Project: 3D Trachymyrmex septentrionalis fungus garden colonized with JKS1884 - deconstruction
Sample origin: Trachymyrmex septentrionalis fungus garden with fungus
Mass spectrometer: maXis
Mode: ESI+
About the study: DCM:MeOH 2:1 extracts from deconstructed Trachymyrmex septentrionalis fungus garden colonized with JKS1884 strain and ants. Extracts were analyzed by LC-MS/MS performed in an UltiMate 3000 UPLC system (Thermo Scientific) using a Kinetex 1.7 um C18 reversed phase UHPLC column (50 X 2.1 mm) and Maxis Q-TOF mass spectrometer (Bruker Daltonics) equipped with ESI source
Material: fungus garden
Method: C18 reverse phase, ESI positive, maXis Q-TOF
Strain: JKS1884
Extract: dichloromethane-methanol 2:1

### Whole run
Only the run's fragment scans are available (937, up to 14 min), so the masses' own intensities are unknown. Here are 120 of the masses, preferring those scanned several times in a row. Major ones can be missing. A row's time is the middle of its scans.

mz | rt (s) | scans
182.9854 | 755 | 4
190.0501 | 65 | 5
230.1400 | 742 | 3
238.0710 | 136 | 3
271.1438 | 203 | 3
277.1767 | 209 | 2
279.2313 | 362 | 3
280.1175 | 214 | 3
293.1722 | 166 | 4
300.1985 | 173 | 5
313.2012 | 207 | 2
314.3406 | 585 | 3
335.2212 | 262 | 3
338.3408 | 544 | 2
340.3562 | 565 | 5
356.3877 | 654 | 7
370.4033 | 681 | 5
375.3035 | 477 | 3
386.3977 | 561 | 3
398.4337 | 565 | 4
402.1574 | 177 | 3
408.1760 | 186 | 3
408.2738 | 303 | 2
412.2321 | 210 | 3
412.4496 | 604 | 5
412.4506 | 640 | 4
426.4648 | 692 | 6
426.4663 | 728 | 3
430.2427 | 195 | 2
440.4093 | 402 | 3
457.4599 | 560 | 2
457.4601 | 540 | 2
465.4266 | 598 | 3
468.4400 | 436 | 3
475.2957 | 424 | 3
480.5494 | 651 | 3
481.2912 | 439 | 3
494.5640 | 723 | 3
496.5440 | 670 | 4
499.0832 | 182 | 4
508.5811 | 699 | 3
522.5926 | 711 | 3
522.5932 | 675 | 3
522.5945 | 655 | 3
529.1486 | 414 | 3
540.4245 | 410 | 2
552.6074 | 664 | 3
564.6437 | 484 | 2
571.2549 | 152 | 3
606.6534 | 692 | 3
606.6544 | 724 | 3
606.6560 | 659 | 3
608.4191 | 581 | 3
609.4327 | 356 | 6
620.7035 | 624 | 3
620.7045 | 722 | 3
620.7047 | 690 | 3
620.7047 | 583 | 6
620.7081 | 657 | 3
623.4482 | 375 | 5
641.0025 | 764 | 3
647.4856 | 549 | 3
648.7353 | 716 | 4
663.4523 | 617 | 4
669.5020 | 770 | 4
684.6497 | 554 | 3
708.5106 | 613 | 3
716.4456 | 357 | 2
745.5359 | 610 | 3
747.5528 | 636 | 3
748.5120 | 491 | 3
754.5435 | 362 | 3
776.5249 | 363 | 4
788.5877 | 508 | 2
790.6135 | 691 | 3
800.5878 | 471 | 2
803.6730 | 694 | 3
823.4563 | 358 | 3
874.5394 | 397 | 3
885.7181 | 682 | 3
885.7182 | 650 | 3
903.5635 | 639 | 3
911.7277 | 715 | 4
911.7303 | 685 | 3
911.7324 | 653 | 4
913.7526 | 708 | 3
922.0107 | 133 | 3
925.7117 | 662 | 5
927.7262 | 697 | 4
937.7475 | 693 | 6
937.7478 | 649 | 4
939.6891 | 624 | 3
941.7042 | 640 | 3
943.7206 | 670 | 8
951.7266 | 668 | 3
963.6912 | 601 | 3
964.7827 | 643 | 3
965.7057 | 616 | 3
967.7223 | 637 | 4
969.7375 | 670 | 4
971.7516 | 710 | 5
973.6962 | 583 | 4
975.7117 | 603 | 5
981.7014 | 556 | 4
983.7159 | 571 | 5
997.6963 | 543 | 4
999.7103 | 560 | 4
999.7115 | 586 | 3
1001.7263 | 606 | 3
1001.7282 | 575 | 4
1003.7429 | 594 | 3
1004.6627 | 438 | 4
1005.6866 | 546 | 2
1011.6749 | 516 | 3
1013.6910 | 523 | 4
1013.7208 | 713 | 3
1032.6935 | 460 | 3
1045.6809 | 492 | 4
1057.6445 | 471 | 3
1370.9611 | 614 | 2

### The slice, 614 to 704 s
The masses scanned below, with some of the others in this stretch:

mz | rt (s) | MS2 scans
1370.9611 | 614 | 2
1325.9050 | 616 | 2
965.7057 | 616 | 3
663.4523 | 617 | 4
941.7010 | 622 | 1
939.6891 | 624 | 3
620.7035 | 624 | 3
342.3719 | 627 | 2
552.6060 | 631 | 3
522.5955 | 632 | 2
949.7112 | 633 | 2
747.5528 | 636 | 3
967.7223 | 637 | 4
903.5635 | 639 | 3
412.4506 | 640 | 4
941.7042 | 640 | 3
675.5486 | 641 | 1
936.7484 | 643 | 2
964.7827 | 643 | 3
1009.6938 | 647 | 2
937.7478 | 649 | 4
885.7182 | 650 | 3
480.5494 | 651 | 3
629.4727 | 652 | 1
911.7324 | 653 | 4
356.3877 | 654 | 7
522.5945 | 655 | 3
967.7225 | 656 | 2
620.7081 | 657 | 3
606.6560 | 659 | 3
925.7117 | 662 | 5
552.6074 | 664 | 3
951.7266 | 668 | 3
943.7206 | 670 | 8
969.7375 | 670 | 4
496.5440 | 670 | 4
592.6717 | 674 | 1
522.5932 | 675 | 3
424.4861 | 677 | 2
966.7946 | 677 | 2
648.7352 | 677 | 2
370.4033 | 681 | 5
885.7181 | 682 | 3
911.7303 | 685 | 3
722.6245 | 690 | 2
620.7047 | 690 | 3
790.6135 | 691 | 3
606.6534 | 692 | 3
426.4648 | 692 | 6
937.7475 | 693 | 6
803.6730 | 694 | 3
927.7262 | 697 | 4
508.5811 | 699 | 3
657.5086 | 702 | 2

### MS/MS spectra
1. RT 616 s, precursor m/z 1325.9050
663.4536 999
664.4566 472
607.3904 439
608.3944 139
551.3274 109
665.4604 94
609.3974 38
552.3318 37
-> Tentative composition C84H127O8P2+. Another ion of the same compound would help confirm this. Much of the strong signal is not assigned to this ion.

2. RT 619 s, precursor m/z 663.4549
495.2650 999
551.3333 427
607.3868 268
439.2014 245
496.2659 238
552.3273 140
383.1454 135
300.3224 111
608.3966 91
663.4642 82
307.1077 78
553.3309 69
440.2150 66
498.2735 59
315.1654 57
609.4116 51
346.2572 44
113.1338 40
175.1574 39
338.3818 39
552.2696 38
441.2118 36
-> Tentative composition C42H64O4P+. Another ion of the same compound would help confirm this.

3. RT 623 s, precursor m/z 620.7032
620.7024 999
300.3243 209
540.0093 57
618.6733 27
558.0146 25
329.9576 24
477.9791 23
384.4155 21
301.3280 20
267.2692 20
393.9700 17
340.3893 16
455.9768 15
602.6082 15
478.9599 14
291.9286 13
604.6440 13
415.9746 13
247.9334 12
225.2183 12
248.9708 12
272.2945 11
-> Reads as inorganic or metal-containing ion. A better scan would help confirm this.

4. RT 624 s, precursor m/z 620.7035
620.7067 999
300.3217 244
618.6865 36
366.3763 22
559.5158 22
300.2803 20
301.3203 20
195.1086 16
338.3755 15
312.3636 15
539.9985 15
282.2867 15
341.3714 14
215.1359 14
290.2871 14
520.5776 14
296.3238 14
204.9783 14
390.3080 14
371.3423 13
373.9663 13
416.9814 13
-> Reads as inorganic or metal-containing ion. A better scan would help confirm this.

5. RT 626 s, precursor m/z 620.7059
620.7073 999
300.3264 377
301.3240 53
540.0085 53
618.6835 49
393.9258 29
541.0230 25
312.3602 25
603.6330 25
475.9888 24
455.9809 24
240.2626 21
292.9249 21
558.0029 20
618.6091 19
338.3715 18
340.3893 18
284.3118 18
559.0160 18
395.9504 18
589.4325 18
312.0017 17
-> Reads as inorganic or metal-containing ion. A better scan would help confirm this.

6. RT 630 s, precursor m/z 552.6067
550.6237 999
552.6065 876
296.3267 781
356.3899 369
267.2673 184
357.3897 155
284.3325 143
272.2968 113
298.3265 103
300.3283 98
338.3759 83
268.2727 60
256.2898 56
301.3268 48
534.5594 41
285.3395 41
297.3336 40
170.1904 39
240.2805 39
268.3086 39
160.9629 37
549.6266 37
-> Tentative composition C37H78NO+.

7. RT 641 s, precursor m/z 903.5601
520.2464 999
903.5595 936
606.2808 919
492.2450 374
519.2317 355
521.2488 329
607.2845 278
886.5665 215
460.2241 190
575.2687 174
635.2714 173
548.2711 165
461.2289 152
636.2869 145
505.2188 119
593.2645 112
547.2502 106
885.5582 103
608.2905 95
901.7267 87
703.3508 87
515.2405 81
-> Tentative composition C55H75N4O7+. This spectrum alone may not be enough to confirm it.
Peaks: 903.5595 C55H75N4O7+ precursor; 886.5665 C55H74N4O6+•; 885.5582 C55H73N4O6+ (loss of H2O); 703.3508 C42H47N4O6+; 636.2869 C38H40N2O7+•; 593.2645 C36H37N2O6+; 575.2687 C35H35N4O4+; 547.2502 C36H35O5+; 519.2317 C33H31N2O4+; 505.2188 C28H31N3O6+•; 492.2450 C35H30N3+; 460.2241 C27H30N3O4+

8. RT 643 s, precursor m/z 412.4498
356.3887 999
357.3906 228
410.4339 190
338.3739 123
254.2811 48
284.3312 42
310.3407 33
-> Tentative composition C27H58NO+. A better scan would help confirm this.
Peaks: 356.3887 C23H50NO+ (loss of C4H8); 284.3312 C19H42N+ (loss of C8H16O)

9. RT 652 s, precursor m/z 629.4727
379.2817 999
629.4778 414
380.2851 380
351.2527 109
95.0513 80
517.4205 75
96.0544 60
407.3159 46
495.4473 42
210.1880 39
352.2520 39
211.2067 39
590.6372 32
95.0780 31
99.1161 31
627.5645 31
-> Tentative composition C37H66NaO6+.
Peaks: 629.4778 C37H66NaO6+ precursor; 379.2817 C21H40NaO4+

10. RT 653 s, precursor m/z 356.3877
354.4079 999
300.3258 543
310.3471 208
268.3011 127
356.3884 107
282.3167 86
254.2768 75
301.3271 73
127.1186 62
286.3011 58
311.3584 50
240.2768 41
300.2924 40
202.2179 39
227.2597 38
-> Losses from the precursor: C2H6O to 310.3471, C4H8 to 300.3258.

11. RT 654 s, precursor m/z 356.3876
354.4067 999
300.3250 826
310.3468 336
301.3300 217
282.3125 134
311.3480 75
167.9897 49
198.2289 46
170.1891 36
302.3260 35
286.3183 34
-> Losses from the precursor: C2H6O to 310.3468, C4H8 to 300.3250.

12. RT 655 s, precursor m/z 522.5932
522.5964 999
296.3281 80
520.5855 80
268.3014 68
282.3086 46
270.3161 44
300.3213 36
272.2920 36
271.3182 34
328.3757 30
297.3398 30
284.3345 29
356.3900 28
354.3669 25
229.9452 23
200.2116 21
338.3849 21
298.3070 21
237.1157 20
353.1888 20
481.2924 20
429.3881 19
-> Composition C36H76N+; not identified further. A better scan would help confirm this.

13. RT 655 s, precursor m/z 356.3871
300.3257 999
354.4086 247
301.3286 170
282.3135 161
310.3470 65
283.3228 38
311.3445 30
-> Losses from the precursor: C4H8 to 300.3257. Candidate ion formulas, none certain: C23H50NO+, score 0.37.

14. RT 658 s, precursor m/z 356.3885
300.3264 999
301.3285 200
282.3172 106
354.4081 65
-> Tentative composition C23H50NO+. Possibly formed in the source.
Peaks: 300.3264 C19H42NO+ (loss of C4H8); 282.3172 C19H40N+ (loss of C4H10O)

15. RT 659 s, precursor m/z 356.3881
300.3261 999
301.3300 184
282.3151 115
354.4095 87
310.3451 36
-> Tentative composition C23H50NO+. Possibly formed in the source.
Peaks: 300.3261 C19H42NO+ (loss of C4H8); 282.3151 C19H40N+ (loss of C4H10O)

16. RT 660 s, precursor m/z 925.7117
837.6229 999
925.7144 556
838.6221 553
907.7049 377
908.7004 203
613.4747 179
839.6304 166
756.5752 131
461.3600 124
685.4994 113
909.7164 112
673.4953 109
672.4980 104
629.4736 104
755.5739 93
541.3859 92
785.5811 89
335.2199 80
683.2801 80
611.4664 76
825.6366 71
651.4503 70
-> Tentative composition C55H98NaO9+.
Peaks: 925.7144 C55H98NaO9+ precursor; 907.7049 C55H96NaO8+ (loss of H2O); 837.6229 C50H86NaO8+ (loss of C5H12O); 685.4994 C40H70NaO7+; 651.4503 C37H63O9+; 629.4736 C37H66NaO6+; 541.3859 C32H54NaO5+; 461.3600 C27H50NaO4+; 335.2199 C18H32NaO4+

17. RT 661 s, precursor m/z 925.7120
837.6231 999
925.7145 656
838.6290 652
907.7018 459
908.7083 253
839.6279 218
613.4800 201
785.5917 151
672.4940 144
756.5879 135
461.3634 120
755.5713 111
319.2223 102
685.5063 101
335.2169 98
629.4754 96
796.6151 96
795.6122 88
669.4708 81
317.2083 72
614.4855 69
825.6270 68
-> Tentative composition C55H98NaO9+.
Peaks: 925.7145 C55H98NaO9+ precursor; 908.7083 C55H97NaO8+•; 907.7018 C55H96NaO8+ (loss of H2O); 838.6290 C50H87NaO8+•; 837.6231 C50H86NaO8+ (loss of C5H12O); 825.6270 C49H86NaO8+ (loss of C6H12O); 795.6122 C48H84NaO7+ (loss of C7H14O2); 669.4708 C39H66NaO7+; 613.4800 C37H66NaO5+; 317.2083 C18H30NaO3+

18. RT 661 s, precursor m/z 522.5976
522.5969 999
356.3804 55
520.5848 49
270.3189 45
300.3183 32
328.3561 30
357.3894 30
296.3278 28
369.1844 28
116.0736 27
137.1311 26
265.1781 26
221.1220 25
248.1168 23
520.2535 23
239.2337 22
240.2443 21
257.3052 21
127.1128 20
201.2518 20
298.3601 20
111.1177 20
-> Tentative composition C36H76N+. A better scan would help confirm this.

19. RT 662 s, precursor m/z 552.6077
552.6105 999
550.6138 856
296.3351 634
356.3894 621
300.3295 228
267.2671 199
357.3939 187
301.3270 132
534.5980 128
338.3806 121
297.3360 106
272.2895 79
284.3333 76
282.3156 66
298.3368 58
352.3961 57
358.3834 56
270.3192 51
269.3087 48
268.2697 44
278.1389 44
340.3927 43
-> Tentative composition C37H78NO+. A better scan would help confirm this.

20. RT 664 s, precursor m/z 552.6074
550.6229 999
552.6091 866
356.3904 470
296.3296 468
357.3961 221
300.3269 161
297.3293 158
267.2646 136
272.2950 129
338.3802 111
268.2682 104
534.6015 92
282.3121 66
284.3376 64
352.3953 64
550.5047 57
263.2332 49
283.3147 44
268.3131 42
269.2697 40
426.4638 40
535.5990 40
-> Tentative composition C37H78NO+.

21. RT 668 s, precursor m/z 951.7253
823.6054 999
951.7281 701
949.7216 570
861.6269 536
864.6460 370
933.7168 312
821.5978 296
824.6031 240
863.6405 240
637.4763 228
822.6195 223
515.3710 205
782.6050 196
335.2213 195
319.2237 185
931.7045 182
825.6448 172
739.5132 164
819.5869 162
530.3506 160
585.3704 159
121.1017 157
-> Losses from the precursor: H2O to 933.7168. Fragments with one fitting formula: 121.1017 C9H13+.

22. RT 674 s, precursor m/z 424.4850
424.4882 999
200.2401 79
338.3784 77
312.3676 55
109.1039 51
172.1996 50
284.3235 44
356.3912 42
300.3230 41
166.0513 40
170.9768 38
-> Tentative composition C29H62N+. A better scan would help confirm this.

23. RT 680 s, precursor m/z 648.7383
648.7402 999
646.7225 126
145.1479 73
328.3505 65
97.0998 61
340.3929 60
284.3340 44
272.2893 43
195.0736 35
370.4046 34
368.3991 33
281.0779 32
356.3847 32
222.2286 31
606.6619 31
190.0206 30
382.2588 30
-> Tentative composition C45H94N+.

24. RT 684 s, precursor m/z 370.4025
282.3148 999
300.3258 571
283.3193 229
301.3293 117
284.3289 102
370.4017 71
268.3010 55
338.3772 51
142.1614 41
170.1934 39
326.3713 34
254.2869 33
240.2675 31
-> Candidate ion formulas, none certain: C24H52NO+, score 0.59. Top candidate: [M+H]+ of C24H51NO. Assuming C24H52NO+: fragment formulas: 338.3772 C23H48N+, 300.3258 C19H42NO+, 282.3148 C19H40N+, 268.3010 C18H38N+.

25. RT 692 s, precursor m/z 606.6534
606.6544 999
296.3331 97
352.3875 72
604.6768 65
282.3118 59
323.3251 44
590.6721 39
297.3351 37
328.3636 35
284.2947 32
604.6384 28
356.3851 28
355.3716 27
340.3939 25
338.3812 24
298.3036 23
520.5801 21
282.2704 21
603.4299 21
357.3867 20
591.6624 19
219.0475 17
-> Tentative composition C41H84NO+.

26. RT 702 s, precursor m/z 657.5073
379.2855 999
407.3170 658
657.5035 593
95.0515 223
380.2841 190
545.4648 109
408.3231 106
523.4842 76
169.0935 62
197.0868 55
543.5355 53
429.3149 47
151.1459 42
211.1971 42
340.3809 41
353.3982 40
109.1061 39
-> Tentative composition C39H70NaO6+.
Peaks: 657.5035 C39H70NaO6+ precursor; 523.4842 C35H64NaO+ (loss of C4H6O5); 407.3170 C25H43O4+; 379.2855 C23H39O4+

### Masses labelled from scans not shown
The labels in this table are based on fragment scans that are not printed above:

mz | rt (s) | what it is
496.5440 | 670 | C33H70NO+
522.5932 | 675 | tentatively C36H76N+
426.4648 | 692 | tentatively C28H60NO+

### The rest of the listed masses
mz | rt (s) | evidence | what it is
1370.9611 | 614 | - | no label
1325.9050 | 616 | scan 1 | tentatively C84H127O8P2+ (the spectrum may be mixed)
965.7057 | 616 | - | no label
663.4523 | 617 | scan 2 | tentatively C42H64O4P+
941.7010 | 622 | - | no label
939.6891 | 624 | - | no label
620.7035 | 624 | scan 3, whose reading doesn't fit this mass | no label
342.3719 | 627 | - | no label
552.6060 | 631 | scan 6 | tentatively C37H78NO+
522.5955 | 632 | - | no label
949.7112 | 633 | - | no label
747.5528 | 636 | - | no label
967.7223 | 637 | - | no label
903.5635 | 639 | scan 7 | tentatively C55H75N4O7+
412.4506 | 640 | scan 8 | tentatively C27H58NO+
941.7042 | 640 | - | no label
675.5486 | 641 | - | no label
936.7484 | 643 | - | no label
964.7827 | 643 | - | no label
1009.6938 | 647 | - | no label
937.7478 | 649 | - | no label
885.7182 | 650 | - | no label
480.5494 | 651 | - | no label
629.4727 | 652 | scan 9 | tentatively C37H66NaO6+
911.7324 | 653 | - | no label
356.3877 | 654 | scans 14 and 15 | tentatively C23H50NO+
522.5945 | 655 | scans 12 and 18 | probably C36H76N+
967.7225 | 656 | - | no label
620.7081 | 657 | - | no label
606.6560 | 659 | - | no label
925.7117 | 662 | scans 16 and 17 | tentatively C55H98NaO9+
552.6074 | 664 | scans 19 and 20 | tentatively C37H78NO+
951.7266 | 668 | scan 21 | no label
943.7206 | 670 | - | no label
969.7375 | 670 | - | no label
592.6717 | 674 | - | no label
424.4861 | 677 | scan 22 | tentatively C29H62N+
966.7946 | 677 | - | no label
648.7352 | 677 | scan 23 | tentatively C45H94N+
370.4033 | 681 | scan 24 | no label
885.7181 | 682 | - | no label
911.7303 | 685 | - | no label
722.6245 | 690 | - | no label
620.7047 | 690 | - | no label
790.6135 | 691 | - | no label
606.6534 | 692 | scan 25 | tentatively C41H84NO+
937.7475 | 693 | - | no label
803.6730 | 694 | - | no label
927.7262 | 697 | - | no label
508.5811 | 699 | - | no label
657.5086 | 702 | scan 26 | tentatively C39H70NaO6+